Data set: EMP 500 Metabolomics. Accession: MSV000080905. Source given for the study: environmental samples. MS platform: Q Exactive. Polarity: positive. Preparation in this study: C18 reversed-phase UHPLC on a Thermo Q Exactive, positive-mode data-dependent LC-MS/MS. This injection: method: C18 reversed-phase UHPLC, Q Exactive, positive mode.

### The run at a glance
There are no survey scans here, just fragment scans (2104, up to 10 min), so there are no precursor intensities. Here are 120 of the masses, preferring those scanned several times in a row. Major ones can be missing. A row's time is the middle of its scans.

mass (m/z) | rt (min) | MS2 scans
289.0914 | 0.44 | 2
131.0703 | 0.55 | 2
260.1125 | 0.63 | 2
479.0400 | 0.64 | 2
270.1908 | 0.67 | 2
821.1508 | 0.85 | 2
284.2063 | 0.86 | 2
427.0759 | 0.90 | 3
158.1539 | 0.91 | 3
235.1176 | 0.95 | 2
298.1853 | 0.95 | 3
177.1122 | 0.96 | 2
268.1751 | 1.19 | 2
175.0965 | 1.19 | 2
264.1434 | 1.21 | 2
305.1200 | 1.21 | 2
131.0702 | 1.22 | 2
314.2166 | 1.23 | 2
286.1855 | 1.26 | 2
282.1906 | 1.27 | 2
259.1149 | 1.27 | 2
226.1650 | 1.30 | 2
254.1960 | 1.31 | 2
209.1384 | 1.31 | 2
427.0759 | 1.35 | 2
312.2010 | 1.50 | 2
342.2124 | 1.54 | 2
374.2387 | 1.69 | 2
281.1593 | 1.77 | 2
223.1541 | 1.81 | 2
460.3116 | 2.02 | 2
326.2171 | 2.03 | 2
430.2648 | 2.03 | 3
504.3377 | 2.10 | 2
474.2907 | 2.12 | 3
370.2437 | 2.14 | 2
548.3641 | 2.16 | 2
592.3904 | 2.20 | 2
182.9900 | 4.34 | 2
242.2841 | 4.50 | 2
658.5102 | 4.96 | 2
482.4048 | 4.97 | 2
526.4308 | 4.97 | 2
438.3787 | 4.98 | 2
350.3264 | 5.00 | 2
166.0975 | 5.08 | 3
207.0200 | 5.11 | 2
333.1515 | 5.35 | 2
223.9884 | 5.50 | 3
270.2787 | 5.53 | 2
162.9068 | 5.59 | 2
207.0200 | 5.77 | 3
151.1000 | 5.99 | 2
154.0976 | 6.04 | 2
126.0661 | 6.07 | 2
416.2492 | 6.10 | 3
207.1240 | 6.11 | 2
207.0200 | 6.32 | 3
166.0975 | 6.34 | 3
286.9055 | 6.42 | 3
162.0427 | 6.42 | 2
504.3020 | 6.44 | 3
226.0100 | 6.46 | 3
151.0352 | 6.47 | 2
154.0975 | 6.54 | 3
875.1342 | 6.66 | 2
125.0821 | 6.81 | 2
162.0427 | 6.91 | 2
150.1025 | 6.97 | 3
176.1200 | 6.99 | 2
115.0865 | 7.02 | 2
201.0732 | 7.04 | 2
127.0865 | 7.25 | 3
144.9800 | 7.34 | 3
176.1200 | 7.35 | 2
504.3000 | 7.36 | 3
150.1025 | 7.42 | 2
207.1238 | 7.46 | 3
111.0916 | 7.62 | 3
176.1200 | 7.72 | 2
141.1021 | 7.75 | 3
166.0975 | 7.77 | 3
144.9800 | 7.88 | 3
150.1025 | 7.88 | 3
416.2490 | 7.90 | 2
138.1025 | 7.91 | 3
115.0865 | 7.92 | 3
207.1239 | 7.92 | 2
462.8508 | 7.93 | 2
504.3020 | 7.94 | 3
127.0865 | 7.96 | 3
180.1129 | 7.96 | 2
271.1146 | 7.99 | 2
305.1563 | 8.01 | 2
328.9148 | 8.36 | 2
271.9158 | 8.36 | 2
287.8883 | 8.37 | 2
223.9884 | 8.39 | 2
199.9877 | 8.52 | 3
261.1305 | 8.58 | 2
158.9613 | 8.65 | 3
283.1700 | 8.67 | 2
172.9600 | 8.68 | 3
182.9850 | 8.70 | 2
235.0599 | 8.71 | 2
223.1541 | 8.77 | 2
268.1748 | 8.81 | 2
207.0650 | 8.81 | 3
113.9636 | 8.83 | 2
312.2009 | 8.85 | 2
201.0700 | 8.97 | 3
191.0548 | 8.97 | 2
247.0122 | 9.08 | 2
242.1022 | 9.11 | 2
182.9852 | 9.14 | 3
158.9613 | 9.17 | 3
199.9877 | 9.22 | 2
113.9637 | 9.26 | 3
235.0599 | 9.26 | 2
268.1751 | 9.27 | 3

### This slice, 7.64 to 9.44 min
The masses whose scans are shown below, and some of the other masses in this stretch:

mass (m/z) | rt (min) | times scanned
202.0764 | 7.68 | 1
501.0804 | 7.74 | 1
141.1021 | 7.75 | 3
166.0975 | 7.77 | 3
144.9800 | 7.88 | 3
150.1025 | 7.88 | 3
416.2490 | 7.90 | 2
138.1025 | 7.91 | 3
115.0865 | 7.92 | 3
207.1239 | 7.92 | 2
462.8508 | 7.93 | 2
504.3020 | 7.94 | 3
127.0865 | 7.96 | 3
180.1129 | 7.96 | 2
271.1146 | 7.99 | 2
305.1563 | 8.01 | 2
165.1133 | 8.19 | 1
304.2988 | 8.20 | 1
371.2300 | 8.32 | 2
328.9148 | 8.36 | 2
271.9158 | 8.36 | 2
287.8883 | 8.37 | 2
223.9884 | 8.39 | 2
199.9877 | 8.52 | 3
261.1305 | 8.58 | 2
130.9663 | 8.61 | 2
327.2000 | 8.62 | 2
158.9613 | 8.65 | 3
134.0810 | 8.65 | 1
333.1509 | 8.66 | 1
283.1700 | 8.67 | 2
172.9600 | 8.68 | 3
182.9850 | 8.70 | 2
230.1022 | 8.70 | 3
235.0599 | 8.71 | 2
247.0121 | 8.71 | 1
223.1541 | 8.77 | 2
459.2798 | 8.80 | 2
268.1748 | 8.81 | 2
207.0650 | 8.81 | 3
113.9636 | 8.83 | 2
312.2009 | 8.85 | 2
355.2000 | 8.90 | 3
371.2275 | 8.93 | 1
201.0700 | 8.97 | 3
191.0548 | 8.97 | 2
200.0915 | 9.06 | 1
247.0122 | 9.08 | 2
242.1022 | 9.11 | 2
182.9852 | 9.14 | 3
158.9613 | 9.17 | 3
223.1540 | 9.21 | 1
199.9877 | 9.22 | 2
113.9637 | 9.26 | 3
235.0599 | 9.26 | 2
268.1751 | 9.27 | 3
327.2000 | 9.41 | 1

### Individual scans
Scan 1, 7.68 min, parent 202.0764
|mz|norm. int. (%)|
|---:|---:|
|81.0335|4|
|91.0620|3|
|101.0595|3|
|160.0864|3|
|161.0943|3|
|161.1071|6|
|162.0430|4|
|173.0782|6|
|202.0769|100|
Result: Ion formula probably C7H14NaO5+. The selected precursor is its M+1 isotope peak.

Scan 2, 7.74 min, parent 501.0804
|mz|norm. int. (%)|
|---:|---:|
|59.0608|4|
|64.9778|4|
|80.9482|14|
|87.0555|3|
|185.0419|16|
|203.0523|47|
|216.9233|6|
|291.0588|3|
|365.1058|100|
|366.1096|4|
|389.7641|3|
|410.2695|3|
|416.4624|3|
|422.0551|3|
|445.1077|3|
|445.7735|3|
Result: Formula candidates: C19H21N2O12S+ 0.13.

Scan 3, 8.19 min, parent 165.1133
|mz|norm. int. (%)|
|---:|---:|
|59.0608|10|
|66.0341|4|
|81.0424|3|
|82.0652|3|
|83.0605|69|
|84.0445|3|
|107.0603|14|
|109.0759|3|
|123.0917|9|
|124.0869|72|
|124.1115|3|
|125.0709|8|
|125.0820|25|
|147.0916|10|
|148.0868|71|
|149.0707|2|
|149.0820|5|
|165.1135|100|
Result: Composition C8H13N4+; not identified further.
Peak formulas, by exact mass: 165.1135 precursor | 149.0820 C7H9N4+ | 148.0868 C8H10N3+ | 125.0820 C5H9N4+ | 124.0869 C6H10N3+ | 123.0917 C7H11N2+ | 107.0603 C6H7N2+ | 83.0605 C4H7N2+ | 82.0652 C5H8N+ | 66.0341 C4H4N+ | 59.0608 C2H7N2+

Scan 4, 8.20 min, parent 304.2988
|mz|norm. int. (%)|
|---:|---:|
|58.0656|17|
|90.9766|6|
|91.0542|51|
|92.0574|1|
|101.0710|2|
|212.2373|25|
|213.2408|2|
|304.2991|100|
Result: [M]+ of C21H38N: Benzododecinium, CCCCCCCCCCCC[N+](C)(C)Cc1ccccc1, or an isomer much like it.
Peak formulas, by exact mass: 304.2991 precursor | 212.2373 C14H30N+ | 91.0542 C7H7+ | 58.0656 C3H8N+
Ranked candidates for C21H38N [M]+: Benzododecinium, CCCCCCCCCCCC[N+](C)(C)Cc1ccccc1 (0.48) | something else (0.52)

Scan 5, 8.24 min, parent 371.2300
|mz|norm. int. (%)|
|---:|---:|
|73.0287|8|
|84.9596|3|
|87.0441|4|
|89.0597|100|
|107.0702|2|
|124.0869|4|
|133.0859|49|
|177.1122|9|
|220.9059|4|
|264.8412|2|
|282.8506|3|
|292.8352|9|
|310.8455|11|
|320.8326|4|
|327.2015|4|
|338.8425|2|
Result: [M+H]+ of C16H34O9: Octaethylene glycol, OCCOCCOCCOCCOCCOCCOCCOCCO, or an isomer much like it.
Peak formulas, by exact mass: 177.1122 C8H17O4+ | 89.0597 C4H9O2+ | 87.0441 C4H7O2+ | 73.0287 C3H5O2+
Ranked candidates for C16H34O9 [M+H]+: Octaethylene glycol, OCCOCCOCCOCCOCCOCCOCCOCCO (0.44) | something else (0.56)

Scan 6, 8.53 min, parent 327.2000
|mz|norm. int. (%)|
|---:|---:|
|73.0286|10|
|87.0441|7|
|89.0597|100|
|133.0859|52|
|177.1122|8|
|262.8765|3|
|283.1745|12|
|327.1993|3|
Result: [M+H]+ of C14H30O8: heptaethylene glycol, OCCOCCOCCOCCOCCOCCOCCO, or an isomer much like it. Likely class: Organooxygen compounds.
Peak formulas, by exact mass: 327.1993 precursor | 283.1745 C12H27O7+ | 177.1122 C8H17O4+ | 89.0597 C4H9O2+ | 87.0441 C4H7O2+ | 73.0286 C3H5O2+
Ranked candidates for C14H30O8 [M+H]+: heptaethylene glycol, OCCOCCOCCOCCOCCOCCOCCO (0.50) | something else (0.50)

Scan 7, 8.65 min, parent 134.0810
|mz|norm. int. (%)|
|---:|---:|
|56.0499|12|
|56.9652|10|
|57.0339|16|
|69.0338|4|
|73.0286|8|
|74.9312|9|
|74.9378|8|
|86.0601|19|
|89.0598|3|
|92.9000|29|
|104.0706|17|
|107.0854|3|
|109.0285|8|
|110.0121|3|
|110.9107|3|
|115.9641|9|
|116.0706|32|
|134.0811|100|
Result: Composition C5H12NO3+; not identified further.
Peak formulas, by exact mass: 134.0811 precursor | 116.0706 C5H10NO2+ | 104.0706 C4H10NO2+ | 89.0598 C4H9O2+ | 86.0601 C4H8NO+ | 73.0286 C3H5O2+ | 69.0338 C4H5O+ | 57.0339 C3H5O+ | 56.0499 C3H6N+

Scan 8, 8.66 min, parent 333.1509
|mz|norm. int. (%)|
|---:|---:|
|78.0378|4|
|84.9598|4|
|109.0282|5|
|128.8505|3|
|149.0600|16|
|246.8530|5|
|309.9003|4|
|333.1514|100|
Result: Tentatively O=COCCOCCOCCOCCOCCOCCO (C13H26O8, [M+Na]+). Another ion of the same compound would help confirm this.
Peak formulas, by exact mass: 333.1514 precursor | 149.0600 C9H9O2+ | 109.0282 C6H5O2+

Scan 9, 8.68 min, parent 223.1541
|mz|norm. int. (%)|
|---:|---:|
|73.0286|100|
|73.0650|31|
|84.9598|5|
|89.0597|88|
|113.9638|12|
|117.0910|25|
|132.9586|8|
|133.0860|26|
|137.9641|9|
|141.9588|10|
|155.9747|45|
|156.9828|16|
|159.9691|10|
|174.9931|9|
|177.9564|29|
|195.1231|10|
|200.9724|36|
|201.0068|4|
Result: Tentatively 3,6,9,12-Tetraoxatetradecan-1-ol, CCOCCOCCOCCOCCO or a related isomer (C10H22O5, [M+H]+).
Peak formulas, by exact mass: 195.1231 C8H19O5+ | 117.0910 C6H13O2+ | 89.0597 C4H9O2+ | 73.0650 C4H9O+ | 73.0286 C3H5O2+
Ranked candidates for C10H22O5 [M+H]+: 3,6,9,12-Tetraoxatetradecan-1-ol, CCOCCOCCOCCOCCO (0.41) | something else (0.59)

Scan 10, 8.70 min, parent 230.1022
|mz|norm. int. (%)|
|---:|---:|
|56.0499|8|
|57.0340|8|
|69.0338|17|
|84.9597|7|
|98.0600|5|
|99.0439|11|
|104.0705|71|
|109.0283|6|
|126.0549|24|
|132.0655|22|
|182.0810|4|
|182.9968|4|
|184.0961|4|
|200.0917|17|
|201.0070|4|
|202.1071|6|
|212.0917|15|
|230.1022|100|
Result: Composition C10H16NO5+; not identified further. This scan alone may not settle the call.
Peak formulas, by exact mass: 230.1022 precursor | 212.0917 C10H14NO4+ | 202.1071 C9H16NO4+ | 200.0917 C9H14NO4+ | 184.0961 C9H14NO3+ | 182.0810 C9H12NO3+ | 132.0655 C5H10NO3+ | 126.0549 C6H8NO2+ | 109.0283 C6H5O2+ | 104.0705 C4H10NO2+ | 99.0439 C5H7O2+ | 98.0600 C5H8NO+ | 69.0338 C4H5O+ | 57.0340 C3H5O+ | 56.0499 C3H6N+

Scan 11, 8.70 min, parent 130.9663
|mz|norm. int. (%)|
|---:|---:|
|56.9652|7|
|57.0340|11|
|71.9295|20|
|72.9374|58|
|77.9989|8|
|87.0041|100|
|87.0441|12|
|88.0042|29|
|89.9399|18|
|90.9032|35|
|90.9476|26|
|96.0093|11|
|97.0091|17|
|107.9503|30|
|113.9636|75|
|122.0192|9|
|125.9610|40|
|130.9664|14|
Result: Likely iron adduct ion: FeC2H5NO2+.

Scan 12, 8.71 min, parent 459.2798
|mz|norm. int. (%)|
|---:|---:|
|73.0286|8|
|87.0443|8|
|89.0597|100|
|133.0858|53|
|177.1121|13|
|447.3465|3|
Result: [M+H]+ of C20H42O11; probably decaethylene glycol, OCCOCCOCCOCCOCCOCCOCCOCCOCCOCCO or a near isomer.
Peak formulas, by exact mass: 177.1121 C8H17O4+ | 89.0597 C4H9O2+ | 87.0443 C4H7O2+ | 73.0286 C3H5O2+
Ranked candidates for C20H42O11 [M+H]+: decaethylene glycol, OCCOCCOCCOCCOCCOCCOCCOCCOCCOCCO (0.46) | something else (0.54)

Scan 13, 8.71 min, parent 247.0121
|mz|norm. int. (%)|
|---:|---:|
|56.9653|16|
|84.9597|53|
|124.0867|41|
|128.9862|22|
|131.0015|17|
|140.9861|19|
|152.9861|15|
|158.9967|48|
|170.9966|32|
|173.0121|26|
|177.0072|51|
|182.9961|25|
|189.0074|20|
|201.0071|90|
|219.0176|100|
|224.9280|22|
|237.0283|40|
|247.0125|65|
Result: Likely metal adduct ion.

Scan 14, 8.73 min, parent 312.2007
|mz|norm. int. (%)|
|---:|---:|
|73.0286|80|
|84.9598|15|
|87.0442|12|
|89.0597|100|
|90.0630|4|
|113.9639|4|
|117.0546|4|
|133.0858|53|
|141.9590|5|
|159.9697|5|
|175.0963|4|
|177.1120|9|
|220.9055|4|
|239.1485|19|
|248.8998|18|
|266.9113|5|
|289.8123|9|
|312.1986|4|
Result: Likely formula C13H26O7 ([M+NH4]+, ion C13H30NO7+). This scan alone may not settle the call.
Peak formulas, by exact mass: 312.1986 precursor | 239.1485 C10H23O6+ | 177.1120 C8H17O4+ | 89.0597 C4H9O2+ | 87.0442 C4H7O2+ | 73.0286 C3H5O2+
Ranked candidates for C13H26O7 [M+NH4]+: O=CCCOCCOCCOCCOCCOCCO (in silico) (0.12) | OCCOCCOCCOCCOCCOCC1CO1 (0.04) | something else (0.84)

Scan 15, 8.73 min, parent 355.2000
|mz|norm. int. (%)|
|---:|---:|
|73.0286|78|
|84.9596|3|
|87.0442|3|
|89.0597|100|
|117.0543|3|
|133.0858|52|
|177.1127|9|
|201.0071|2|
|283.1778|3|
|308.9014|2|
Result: Fragments with one fitting formula: 89.0597 C4H9O2+, 73.0286 C3H5O2+. Often a marker: 89.0597 (polyethylene glycol unit); isomers are possible.

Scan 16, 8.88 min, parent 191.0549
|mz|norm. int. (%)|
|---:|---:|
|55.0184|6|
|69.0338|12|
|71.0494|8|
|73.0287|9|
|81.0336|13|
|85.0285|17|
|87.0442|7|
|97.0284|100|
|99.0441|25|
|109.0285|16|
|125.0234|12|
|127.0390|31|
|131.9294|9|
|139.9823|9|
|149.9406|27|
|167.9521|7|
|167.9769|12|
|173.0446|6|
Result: Composition C7H11O6+; not identified further.
Peak formulas, by exact mass: 173.0446 C7H9O5+ | 127.0390 C6H7O3+ | 125.0234 C6H5O3+ | 109.0285 C6H5O2+ | 99.0441 C5H7O2+ | 97.0284 C5H5O2+ | 87.0442 C4H7O2+ | 85.0285 C4H5O2+ | 81.0336 C5H5O+ | 73.0287 C3H5O2+ | 71.0494 C4H7O+ | 69.0338 C4H5O+ | 55.0184 C3H3O+

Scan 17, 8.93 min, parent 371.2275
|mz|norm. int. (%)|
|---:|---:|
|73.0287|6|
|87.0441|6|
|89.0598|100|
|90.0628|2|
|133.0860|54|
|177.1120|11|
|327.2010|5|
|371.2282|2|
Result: [M+H]+ of C16H34O9: Octaethylene glycol, OCCOCCOCCOCCOCCOCCOCCOCCO, or an isomer much like it.
Peak formulas, by exact mass: 371.2282 precursor | 327.2010 C14H31O8+ | 177.1120 C8H17O4+ | 89.0598 C4H9O2+ | 87.0441 C4H7O2+ | 73.0287 C3H5O2+
Ranked candidates for C16H34O9 [M+H]+: Octaethylene glycol, OCCOCCOCCOCCOCCOCCOCCOCCO (0.46) | something else (0.54)

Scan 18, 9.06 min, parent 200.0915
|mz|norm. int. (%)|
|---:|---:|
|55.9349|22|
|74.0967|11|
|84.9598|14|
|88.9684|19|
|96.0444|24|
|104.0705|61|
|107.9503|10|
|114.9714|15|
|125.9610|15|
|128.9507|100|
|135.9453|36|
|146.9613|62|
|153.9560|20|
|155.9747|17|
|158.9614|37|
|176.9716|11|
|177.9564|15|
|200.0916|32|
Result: Ion formula probably C9H14NO4+. May be an in-source fragment. Some main peaks are unassigned, so the spectrum may be mixed.

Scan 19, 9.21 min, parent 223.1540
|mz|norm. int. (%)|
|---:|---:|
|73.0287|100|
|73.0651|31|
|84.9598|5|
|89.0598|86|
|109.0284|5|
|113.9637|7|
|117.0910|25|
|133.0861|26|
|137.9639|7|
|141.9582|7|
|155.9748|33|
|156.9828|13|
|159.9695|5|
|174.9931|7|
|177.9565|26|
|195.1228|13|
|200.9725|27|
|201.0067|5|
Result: Tentatively 3,6,9,12-Tetraoxatetradecan-1-ol, CCOCCOCCOCCOCCO or a related isomer (C10H22O5, [M+H]+). Likely class: Organooxygen compounds.
Peak formulas, by exact mass: 195.1228 C8H19O5+ | 117.0910 C6H13O2+ | 89.0598 C4H9O2+ | 73.0651 C4H9O+ | 73.0287 C3H5O2+
Ranked candidates for C10H22O5 [M+H]+: 3,6,9,12-Tetraoxatetradecan-1-ol, CCOCCOCCOCCOCCO (0.41) | something else (0.59)

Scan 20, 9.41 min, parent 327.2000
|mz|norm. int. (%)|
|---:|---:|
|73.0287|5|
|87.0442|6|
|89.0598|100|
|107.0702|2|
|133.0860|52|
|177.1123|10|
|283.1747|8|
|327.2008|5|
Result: [M+H]+ of C14H30O8: heptaethylene glycol, OCCOCCOCCOCCOCCOCCOCCO, or an isomer much like it.
Peak formulas, by exact mass: 327.2008 precursor | 283.1747 C12H27O7+ | 177.1123 C8H17O4+ | 89.0598 C4H9O2+ | 87.0442 C4H7O2+ | 73.0287 C3H5O2+
Ranked candidates for C14H30O8 [M+H]+: heptaethylene glycol, OCCOCCOCCOCCOCCOCCOCCO (0.50) | something else (0.50)

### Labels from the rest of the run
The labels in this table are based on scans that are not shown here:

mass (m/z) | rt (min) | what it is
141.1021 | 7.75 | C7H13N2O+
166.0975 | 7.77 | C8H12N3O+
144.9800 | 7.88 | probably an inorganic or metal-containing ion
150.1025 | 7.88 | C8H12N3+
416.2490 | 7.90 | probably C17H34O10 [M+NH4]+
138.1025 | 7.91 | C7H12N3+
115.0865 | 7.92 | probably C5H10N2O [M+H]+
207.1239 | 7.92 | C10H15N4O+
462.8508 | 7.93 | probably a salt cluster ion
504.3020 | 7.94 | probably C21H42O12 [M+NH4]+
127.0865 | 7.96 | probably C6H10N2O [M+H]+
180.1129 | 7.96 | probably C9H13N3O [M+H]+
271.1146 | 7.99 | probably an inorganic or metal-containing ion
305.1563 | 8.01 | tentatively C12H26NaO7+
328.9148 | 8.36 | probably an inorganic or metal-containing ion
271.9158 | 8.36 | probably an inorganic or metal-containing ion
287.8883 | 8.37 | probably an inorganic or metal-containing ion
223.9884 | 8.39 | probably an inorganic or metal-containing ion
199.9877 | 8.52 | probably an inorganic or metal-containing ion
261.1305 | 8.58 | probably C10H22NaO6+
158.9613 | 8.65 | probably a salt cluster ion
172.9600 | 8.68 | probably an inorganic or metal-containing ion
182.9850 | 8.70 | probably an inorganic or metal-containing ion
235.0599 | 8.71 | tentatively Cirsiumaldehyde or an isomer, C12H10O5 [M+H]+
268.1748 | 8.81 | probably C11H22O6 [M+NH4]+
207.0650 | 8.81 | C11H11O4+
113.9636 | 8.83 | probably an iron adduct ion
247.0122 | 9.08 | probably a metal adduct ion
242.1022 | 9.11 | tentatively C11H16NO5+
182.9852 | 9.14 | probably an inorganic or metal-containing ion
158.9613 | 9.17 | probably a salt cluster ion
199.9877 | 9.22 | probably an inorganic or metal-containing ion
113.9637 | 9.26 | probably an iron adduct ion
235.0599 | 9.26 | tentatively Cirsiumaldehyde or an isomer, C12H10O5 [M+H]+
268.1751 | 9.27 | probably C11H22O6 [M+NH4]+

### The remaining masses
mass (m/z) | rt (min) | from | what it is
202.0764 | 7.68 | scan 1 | perhaps an isotope peak of C7H14NaO5+
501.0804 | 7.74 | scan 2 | not assigned
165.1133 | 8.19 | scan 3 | C8H13N4+
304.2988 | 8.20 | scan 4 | Benzododecinium or an isomer, C21H38N [M]+, usually a lab contaminant
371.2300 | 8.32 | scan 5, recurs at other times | Octaethylene glycol or an isomer, C16H34O9 [M+H]+, usually a lab contaminant (perhaps background, or a peak's tail)
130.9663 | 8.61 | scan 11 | probably an iron adduct ion
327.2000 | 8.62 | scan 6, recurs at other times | heptaethylene glycol or an isomer, C14H30O8 [M+H]+, usually a lab contaminant (perhaps background, or a peak's tail)
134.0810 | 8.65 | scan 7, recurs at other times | C5H12NO3+ (perhaps background, or a peak's tail)
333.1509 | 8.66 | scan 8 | tentatively O=COCCOCCOCCOCCOCCOCCO, C13H26O8 [M+Na]+, usually a lab contaminant
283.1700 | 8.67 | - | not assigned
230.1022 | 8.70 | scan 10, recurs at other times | probably C10H16NO5+ (perhaps background, or a peak's tail)
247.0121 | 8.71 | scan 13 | probably a metal adduct ion
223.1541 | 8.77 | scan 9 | tentatively 3,6,9,12-Tetraoxatetradecan-1-ol or an isomer, C10H22O5 [M+H]+, usually a lab contaminant
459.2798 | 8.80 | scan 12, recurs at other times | likely decaethylene glycol or an isomer, C20H42O11 [M+H]+, usually a lab contaminant (perhaps background, or a peak's tail)
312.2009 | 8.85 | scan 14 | probably C13H26O7 [M+NH4]+
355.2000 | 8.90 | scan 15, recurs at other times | not assigned (perhaps background, or a peak's tail)
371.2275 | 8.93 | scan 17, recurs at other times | Octaethylene glycol or an isomer, C16H34O9 [M+H]+, usually a lab contaminant (perhaps background, or a peak's tail)
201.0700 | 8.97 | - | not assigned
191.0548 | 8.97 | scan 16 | C7H11O6+
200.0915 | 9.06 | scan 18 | tentatively C9H14NO4+ (the spectrum may be mixed)
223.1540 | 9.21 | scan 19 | tentatively 3,6,9,12-Tetraoxatetradecan-1-ol or an isomer, C10H22O5 [M+H]+, usually a lab contaminant
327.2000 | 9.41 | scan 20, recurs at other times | heptaethylene glycol or an isomer, C14H30O8 [M+H]+, usually a lab contaminant (perhaps background, or a peak's tail)